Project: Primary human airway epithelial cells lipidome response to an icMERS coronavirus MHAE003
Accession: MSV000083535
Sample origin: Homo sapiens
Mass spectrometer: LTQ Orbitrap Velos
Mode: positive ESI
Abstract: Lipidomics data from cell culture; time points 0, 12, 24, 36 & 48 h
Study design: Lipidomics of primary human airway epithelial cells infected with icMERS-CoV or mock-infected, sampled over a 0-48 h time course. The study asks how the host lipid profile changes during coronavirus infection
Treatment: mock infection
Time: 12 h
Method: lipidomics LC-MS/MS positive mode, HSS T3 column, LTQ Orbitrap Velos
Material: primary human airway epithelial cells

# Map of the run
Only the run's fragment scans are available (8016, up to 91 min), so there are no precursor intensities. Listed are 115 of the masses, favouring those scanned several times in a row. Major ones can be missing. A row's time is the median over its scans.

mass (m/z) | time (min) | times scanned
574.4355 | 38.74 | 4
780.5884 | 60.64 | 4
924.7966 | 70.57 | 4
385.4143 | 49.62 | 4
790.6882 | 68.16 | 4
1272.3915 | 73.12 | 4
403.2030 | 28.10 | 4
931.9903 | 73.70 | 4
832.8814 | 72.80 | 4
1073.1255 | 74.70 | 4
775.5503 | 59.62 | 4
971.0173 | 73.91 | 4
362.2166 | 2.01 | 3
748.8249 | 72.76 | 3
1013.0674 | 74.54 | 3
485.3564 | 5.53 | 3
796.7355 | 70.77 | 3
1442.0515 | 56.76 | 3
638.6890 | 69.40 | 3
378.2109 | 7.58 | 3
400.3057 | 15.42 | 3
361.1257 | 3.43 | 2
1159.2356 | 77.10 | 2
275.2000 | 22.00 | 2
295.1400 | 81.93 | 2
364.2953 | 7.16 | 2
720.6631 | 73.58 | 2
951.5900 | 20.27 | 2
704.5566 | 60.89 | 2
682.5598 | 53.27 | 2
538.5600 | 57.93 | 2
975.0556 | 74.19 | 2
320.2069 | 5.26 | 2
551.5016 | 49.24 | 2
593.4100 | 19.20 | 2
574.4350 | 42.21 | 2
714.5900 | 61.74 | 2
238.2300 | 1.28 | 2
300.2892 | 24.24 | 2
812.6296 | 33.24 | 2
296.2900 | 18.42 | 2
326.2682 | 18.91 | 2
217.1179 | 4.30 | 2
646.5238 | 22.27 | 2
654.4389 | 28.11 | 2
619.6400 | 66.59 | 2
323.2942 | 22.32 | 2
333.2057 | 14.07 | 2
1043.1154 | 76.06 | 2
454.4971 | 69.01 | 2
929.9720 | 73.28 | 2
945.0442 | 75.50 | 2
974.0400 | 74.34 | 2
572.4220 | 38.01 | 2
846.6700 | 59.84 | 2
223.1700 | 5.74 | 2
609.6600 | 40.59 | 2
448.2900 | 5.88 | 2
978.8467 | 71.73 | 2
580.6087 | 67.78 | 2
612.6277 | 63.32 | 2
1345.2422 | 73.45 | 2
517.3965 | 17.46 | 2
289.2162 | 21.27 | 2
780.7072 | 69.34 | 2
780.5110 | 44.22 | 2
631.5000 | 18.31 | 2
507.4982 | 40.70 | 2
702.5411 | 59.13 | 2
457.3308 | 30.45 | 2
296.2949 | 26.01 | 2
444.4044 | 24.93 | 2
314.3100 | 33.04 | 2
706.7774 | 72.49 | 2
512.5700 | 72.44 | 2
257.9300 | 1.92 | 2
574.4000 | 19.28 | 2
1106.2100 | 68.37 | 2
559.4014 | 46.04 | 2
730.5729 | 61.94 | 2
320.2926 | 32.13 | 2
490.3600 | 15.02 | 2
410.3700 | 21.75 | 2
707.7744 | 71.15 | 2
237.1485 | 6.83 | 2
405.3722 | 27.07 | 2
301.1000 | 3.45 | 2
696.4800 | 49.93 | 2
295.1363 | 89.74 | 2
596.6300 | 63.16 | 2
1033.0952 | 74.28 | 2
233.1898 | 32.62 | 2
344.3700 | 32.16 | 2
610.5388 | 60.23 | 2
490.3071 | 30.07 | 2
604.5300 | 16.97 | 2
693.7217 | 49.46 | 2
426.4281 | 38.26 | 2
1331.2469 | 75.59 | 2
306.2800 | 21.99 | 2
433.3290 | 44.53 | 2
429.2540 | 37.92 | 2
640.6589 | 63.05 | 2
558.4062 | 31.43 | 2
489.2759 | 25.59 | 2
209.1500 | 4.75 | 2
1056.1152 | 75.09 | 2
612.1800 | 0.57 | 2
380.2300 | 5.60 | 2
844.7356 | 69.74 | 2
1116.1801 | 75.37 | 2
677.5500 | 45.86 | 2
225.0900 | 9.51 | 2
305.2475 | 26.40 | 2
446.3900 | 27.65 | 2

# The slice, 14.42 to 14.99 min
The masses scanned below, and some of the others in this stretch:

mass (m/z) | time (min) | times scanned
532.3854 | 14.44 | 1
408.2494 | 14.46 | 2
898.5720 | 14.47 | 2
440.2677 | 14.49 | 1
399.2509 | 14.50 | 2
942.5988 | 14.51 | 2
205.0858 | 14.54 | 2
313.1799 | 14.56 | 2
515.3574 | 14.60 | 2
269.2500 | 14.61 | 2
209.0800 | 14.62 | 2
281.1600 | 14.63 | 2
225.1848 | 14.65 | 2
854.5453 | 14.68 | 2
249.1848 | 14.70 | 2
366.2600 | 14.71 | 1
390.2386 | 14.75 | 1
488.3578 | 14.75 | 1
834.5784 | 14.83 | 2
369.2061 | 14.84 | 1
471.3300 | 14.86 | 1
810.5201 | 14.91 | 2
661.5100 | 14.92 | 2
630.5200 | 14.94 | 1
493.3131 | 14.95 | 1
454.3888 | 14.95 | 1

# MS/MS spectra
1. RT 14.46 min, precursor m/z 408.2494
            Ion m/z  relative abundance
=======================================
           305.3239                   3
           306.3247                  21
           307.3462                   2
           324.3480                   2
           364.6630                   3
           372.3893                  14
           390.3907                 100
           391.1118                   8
Tentative composition C21H34N3O5+. A better scan would help confirm this. Some main peaks are unassigned, so the spectrum may be mixed.

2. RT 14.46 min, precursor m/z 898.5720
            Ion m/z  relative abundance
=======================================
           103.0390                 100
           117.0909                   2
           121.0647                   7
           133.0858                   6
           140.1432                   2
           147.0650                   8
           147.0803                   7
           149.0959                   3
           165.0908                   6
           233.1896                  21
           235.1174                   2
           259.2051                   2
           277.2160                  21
C44H84NO17+; most likely C44H80O17 as [M+NH4]+. No structure assigned. Estimated probability 0.97.
Peak formulas, by exact mass:
103.0390 C4H7O3+
121.0647 C8H9O+
133.0858 C6H13O3+
147.0650 C6H11O4+
147.0803 C10H11O+
165.0908 C10H13O2+
233.1896 C16H25O+
277.2160 C18H29O2+
Structure candidates for C44H80O17 [M+NH4]+, most likely first:
CCCCCCCCc1ccc(OCCOCCOCCOCCOCCOCCOCCOCCOCCOCCOCCOCCOCCOCCOCC(=O)O)cc1 26%
CC(C)(C)CC(C)(C)c1ccc(OCCOCCOCCOCCOCCOCCOCCOCCOCCOCCOCCOCCOCCOCCOCC(=O)O)cc1 (in silico) 9%
something else 65%

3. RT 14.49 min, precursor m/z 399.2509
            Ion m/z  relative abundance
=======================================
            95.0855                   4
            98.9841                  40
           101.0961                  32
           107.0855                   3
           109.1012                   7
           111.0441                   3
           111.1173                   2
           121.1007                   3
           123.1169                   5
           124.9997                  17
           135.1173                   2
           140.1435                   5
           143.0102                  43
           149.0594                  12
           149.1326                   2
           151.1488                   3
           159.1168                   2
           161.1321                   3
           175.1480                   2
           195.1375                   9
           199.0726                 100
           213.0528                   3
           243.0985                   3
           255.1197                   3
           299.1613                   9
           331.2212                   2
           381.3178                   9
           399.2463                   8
Likely Tri(butoxyethyl)phosphate, CCCCOCCOP(=O)(OCCOCCCC)OCCOCCCC (C18H39O7P, [M+H]+). Estimated probability 0.87.
Peak formulas, by exact mass:
98.9841 H4O4P+
101.0961 C6H13O+ (piece *CCOCCCC)
109.1012 C8H13+
123.1169 C9H15+
124.9997 C2H6O4P+
143.0102 C2H8O5P+
149.0594 C9H9O2+
195.1375 C12H19O2+
199.0726 C6H16O5P+
299.1613 C12H28O6P+ (piece *OP(=O)(OCCOCCCC)OCCOCCCC)
399.2463 C18H40O7P+ precursor
Structure candidates for C18H39O7P [M+H]+, most likely first:
Tri(butoxyethyl)phosphate, CCCCOCCOP(=O)(OCCOCCCC)OCCOCCCC 87%
something else 13%

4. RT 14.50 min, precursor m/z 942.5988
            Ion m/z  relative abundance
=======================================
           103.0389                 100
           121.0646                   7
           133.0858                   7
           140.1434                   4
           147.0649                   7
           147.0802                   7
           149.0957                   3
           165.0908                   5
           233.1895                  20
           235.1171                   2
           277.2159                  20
C46H88NO18+; most likely C46H84O18 as [M+NH4]+. No structure assigned. Estimated probability 0.93.
Peak formulas, by exact mass:
103.0389 C4H7O3+
121.0646 C8H9O+
133.0858 C6H13O3+
147.0649 C6H11O4+
147.0802 C10H11O+
165.0908 C10H13O2+
233.1895 C16H25O+
277.2159 C18H29O2+
Structure candidates for C46H84O18 [M+NH4]+, most likely first:
CCCCCCCCc1ccc(OCCOCCOCCOCCOCCOCCOCCOCCOCCOCCOCCOCCOCCOCCOCCOCC(=O)O)cc1 31%
CC(C)(C)CC(C)(C)c1ccc(OCCOCCOCCOCCOCCOCCOCCOCCOCCOCCOCCOCCOCCOCCOCCOCC(=O)O)cc1 (in silico) 12%
something else 57%

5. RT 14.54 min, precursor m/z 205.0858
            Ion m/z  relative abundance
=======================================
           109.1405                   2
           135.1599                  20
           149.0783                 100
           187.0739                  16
Tentative composition C12H13O3+. A better scan would help confirm this. Some main peaks are unassigned, so the spectrum may be mixed.

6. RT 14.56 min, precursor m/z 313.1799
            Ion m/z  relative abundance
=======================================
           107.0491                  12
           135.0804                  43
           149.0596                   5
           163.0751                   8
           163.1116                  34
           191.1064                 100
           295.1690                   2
The ion is C20H25O3+. Estimated probability 1.00.
Peak formulas, by exact mass:
107.0491 C7H7O+
135.0804 C9H11O+
149.0596 C9H9O2+
163.0751 C10H11O2+
163.1116 C11H15O+
191.1064 C12H15O2+

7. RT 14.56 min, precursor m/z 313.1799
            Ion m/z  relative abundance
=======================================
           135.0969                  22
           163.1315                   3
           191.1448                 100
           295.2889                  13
The ion is C20H25O3+. A better scan would help confirm this.

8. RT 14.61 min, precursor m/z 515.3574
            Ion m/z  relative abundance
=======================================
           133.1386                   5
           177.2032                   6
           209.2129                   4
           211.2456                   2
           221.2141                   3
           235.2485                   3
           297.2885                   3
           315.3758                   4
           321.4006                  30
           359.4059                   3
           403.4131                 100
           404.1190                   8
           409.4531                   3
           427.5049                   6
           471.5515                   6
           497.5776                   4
The ion is C28H51O8+. A better scan would help confirm this. Some main peaks are unassigned, so the spectrum may be mixed.

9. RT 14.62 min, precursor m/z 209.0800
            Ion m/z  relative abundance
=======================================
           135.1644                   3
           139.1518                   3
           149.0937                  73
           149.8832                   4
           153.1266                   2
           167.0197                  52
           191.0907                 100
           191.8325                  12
Tentative composition C11H13O4+. A better scan would help confirm this. Some main peaks are unassigned, so the spectrum may be mixed.

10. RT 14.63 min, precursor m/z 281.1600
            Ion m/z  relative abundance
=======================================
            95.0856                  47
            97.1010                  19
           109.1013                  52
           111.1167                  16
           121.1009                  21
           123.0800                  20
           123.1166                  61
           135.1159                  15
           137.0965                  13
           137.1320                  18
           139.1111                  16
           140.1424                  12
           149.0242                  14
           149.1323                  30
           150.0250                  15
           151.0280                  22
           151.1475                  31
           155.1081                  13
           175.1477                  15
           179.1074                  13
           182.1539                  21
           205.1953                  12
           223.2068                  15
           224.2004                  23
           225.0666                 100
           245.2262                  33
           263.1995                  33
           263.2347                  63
Losses from the precursor: C2H8NO4P to 140.1424. Small ions: 151.1475 C11H19+, 140.1424 C9H18N+, 137.1320 C10H17+, 111.1167 C8H15+, 97.1010 C7H13+.

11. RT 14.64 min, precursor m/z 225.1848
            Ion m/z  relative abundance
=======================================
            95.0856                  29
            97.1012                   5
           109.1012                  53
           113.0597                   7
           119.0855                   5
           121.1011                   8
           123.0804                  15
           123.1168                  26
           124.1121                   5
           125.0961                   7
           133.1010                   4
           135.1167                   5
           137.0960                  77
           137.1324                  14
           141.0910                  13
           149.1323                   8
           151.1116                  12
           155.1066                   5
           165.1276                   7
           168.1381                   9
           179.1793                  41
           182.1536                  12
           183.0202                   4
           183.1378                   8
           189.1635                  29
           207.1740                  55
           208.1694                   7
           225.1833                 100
The ion is C14H25O2+. Estimated probability 1.00.
Peak formulas, by exact mass:
95.0856 C7H11+
97.1012 C7H13+
109.1012 C8H13+
113.0597 C6H9O2+
119.0855 C9H11+
121.1011 C9H13+
123.0804 C8H11O+
123.1168 C9H15+
125.0961 C8H13O+
135.1167 C10H15+ (C4H10O2 lost)
137.0960 C9H13O+ (C5H12O lost)
137.1324 C10H17+ (C4H8O2 lost)
141.0910 C8H13O2+ (C6H12 lost)
149.1323 C11H17+ (C3H8O2 lost)
151.1116 C10H15O+ (C4H10O lost)
155.1066 C9H15O2+ (C5H10 lost)
165.1276 C11H17O+ (C3H8O lost)
179.1793 C13H23+ (CH2O2 lost)
183.1378 C11H19O2+ (C3H6 lost)
189.1635 C14H21+ (2 H2O lost)
207.1740 C14H23O+ (H2O lost)
225.1833 C14H25O2+ precursor

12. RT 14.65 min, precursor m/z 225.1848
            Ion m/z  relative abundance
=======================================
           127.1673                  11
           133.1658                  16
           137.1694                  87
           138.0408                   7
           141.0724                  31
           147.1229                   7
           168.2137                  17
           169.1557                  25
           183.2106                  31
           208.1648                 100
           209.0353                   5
The ion is C14H25O2+. A better scan would help confirm this. Some main peaks are unassigned, so the spectrum may be mixed.

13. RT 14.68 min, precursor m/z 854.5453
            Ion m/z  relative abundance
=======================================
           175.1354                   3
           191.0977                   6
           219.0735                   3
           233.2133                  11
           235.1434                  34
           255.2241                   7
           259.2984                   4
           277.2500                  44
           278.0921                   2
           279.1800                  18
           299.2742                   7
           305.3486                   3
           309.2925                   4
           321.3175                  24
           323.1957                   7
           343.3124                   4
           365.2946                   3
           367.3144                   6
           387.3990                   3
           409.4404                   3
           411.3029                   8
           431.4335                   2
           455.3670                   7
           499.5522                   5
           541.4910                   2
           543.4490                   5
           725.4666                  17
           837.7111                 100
The ion is C42H80NO16+. A better scan would help confirm this.

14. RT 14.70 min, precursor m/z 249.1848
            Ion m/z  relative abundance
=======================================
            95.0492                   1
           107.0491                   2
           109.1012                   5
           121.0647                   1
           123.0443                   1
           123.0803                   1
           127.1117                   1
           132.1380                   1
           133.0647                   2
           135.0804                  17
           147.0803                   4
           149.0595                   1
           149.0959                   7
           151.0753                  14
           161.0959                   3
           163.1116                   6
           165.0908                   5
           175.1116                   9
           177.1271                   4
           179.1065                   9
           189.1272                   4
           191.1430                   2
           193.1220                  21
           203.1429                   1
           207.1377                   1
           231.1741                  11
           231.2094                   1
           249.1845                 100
The ion is C16H25O2+. Estimated probability 1.00.
Peak formulas, by exact mass:
107.0491 C7H7O+
109.1012 C8H13+
121.0647 C8H9O+
123.0803 C8H11O+
127.1117 C8H15O+
133.0647 C9H9O+
135.0804 C9H11O+
147.0803 C10H11O+
149.0595 C9H9O2+
149.0959 C10H13O+
151.0753 C9H11O2+ (C7H14 lost)
161.0959 C11H13O+ (C5H12O lost)
163.1116 C11H15O+ (C5H10O lost)
165.0908 C10H13O2+ (C6H12 lost)
175.1116 C12H15O+ (C4H10O lost)
177.1271 C12H17O+ (C4H8O lost)
179.1065 C11H15O2+ (C5H10 lost)
189.1272 C13H17O+ (C3H8O lost)
191.1430 C13H19O+ (C3H6O lost)
193.1220 C12H17O2+ (C4H8 lost)
203.1429 C14H19O+ (C2H6O lost)
207.1377 C13H19O2+ (C3H6 lost)
231.1741 C16H23O+ (H2O lost)
249.1845 C16H25O2+ precursor

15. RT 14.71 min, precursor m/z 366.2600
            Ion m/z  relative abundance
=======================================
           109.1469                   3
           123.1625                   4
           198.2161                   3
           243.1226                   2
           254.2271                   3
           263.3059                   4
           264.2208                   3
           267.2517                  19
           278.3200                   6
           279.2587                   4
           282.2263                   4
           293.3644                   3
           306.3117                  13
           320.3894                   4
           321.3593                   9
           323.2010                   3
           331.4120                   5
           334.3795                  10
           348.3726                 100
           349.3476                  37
Tentative composition C21H36NO4+. A better scan would help confirm this. Some main peaks are unassigned, so the spectrum may be mixed.

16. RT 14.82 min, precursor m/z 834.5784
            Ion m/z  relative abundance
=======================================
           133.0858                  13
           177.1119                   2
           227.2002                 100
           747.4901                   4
Tentatively CCCCCCCCCCCC(=O)OCCOCCOCCOCCOCCOCCOCCOCCOCCOCCOCCOCCOCCOCCO or a related isomer (C40H80O16, [M+NH4]+). Estimated probability 0.51.
Peak formulas, by exact mass:
133.0858 C6H13O3+
227.2002 C14H27O2+

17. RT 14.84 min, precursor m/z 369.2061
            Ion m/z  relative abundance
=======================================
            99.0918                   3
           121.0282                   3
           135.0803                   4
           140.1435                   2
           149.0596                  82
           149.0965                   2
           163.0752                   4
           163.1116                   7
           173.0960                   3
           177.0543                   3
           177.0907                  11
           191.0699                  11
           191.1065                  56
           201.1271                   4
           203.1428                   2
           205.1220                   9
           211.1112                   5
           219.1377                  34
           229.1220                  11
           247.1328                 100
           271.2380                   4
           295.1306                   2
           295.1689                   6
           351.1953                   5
Tentative composition C23H29O4+. Estimated probability 0.78.
Peak formulas, by exact mass:
135.0803 C9H11O+
149.0596 C9H9O2+
163.1116 C11H15O+
177.0907 C11H13O2+
191.0699 C11H11O3+
191.1065 C12H15O2+
201.1271 C14H17O+
205.1220 C13H17O2+
211.1112 C15H15O+
219.1377 C14H19O2+
229.1220 C15H17O2+
247.1328 C15H19O3+
295.1689 C20H23O2+ (C3H6O2 lost)
351.1953 C23H27O3+ (H2O lost)

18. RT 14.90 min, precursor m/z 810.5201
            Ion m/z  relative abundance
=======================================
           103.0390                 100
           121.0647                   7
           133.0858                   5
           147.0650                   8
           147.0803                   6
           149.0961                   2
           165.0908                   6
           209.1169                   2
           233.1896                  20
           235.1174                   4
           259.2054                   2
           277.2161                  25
C40H76NO15+; most likely C40H72O15 as [M+NH4]+. No structure assigned. Estimated probability 0.98.
Peak formulas, by exact mass:
103.0390 C4H7O3+
121.0647 C8H9O+
133.0858 C6H13O3+
147.0650 C6H11O4+
147.0803 C10H11O+
165.0908 C10H13O2+
233.1896 C16H25O+
277.2161 C18H29O2+
Structure candidates for C40H72O15 [M+NH4]+, most likely first:
CCCCCCCCc1ccc(OCCOCCOCCOCCOCCOCCOCCOCCOCCOCCOCCOCCOCC(=O)O)cc1 25%
CC(C)(C)CC(C)(C)c1ccc(OCCOCCOCCOCCOCCOCCOCCOCCOCCOCCOCCOCCOCC(=O)O)cc1 (in silico) 13%
something else 62%

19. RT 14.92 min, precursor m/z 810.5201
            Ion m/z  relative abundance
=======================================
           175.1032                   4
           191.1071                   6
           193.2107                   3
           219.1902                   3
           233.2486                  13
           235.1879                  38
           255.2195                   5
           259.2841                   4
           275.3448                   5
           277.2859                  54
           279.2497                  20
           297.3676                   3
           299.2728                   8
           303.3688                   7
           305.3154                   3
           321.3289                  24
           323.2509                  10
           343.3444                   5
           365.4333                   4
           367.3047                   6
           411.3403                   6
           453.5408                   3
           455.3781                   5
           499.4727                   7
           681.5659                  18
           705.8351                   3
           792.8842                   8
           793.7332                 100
The ion is C40H76NO15+. A better scan would help confirm this. Some main peaks are unassigned, so the spectrum may be mixed.

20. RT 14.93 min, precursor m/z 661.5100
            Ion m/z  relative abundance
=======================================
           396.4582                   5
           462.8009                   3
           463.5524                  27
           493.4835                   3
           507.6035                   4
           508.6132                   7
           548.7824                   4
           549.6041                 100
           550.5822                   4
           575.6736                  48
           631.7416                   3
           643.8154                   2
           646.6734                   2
Likely inorganic or metal-containing ion. Estimated probability 0.80.

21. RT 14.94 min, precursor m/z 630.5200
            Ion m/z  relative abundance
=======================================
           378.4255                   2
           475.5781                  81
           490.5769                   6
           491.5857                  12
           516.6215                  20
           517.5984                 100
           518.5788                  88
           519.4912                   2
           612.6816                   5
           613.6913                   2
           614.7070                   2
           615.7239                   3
Likely inorganic or metal-containing ion. Estimated probability 0.80.

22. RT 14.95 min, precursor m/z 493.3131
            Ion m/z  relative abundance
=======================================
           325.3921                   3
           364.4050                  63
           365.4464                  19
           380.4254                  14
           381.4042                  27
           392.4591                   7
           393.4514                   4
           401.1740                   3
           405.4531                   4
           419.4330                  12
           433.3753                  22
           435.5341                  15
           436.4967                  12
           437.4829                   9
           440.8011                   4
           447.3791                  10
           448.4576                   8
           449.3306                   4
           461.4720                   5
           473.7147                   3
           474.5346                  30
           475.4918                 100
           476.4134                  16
The ion is C26H46NaO7+. This ion alone may not settle the call.

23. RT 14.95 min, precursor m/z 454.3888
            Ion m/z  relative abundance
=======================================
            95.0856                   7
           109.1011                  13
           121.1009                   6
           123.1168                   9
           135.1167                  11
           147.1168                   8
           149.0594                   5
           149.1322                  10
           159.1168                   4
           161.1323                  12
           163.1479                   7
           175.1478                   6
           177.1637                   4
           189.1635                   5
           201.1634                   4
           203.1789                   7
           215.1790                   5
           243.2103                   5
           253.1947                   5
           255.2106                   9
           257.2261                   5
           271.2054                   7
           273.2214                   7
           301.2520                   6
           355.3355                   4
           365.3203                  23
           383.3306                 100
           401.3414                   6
Tentative formulas, best first: C27H52NO4+ 0.39. Small ions: 163.1479 C12H19+, 161.1323 C12H17+, 149.1322 C11H17+, 147.1168 C11H15+, 135.1167 C10H15+, 123.1168 C9H15+, 121.1009 C9H13+, 109.1011 C8H13+, 95.0856 C7H11+.

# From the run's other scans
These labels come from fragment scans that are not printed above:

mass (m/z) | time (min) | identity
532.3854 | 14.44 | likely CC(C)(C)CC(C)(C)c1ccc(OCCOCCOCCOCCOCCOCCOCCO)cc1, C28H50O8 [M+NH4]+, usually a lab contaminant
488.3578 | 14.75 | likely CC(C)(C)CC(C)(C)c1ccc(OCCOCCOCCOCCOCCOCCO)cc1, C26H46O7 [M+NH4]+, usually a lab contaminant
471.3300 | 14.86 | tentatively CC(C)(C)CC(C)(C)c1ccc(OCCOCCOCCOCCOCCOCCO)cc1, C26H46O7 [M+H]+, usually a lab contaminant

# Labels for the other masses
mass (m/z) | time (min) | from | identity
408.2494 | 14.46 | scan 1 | tentatively C21H34N3O5+ (the spectrum may be mixed)
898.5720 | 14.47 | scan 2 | probably C44H80O17 [M+NH4]+
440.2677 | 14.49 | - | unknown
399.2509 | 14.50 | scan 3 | likely Tri(butoxyethyl)phosphate, C18H39O7P [M+H]+, usually a lab contaminant
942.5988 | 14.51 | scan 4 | probably C46H84O18 [M+NH4]+
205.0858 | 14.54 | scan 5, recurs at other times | tentatively C12H13O3+ (the spectrum may be mixed) (perhaps background, or a peak's tail)
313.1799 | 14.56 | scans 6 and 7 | C20H25O3+
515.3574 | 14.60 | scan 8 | probably C28H51O8+ (the spectrum may be mixed)
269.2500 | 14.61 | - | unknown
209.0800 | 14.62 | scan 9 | tentatively C11H13O4+ (the spectrum may be mixed)
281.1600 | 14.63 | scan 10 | unknown
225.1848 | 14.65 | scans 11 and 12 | C14H25O2+
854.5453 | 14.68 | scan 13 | probably C42H80NO16+
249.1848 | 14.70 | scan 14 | C16H25O2+
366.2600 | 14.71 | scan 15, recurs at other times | tentatively C21H36NO4+ (the spectrum may be mixed) (perhaps background, or a peak's tail)
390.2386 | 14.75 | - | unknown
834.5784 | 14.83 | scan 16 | tentatively CCCCCCCCCCCC(=O)OCCOCCOCCOCCOCCOCCOCCOCCOCCOCCOCCOCCOCCOCCO or an isomer, C40H80O16 [M+NH4]+, usually a lab contaminant
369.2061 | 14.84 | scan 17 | tentatively C23H29O4+
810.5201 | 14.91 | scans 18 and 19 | probably C40H72O15 [M+NH4]+
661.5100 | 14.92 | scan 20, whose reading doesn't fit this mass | unknown
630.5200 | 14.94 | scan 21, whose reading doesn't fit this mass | unknown
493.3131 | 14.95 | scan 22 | probably C26H46NaO7+
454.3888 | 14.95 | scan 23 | unknown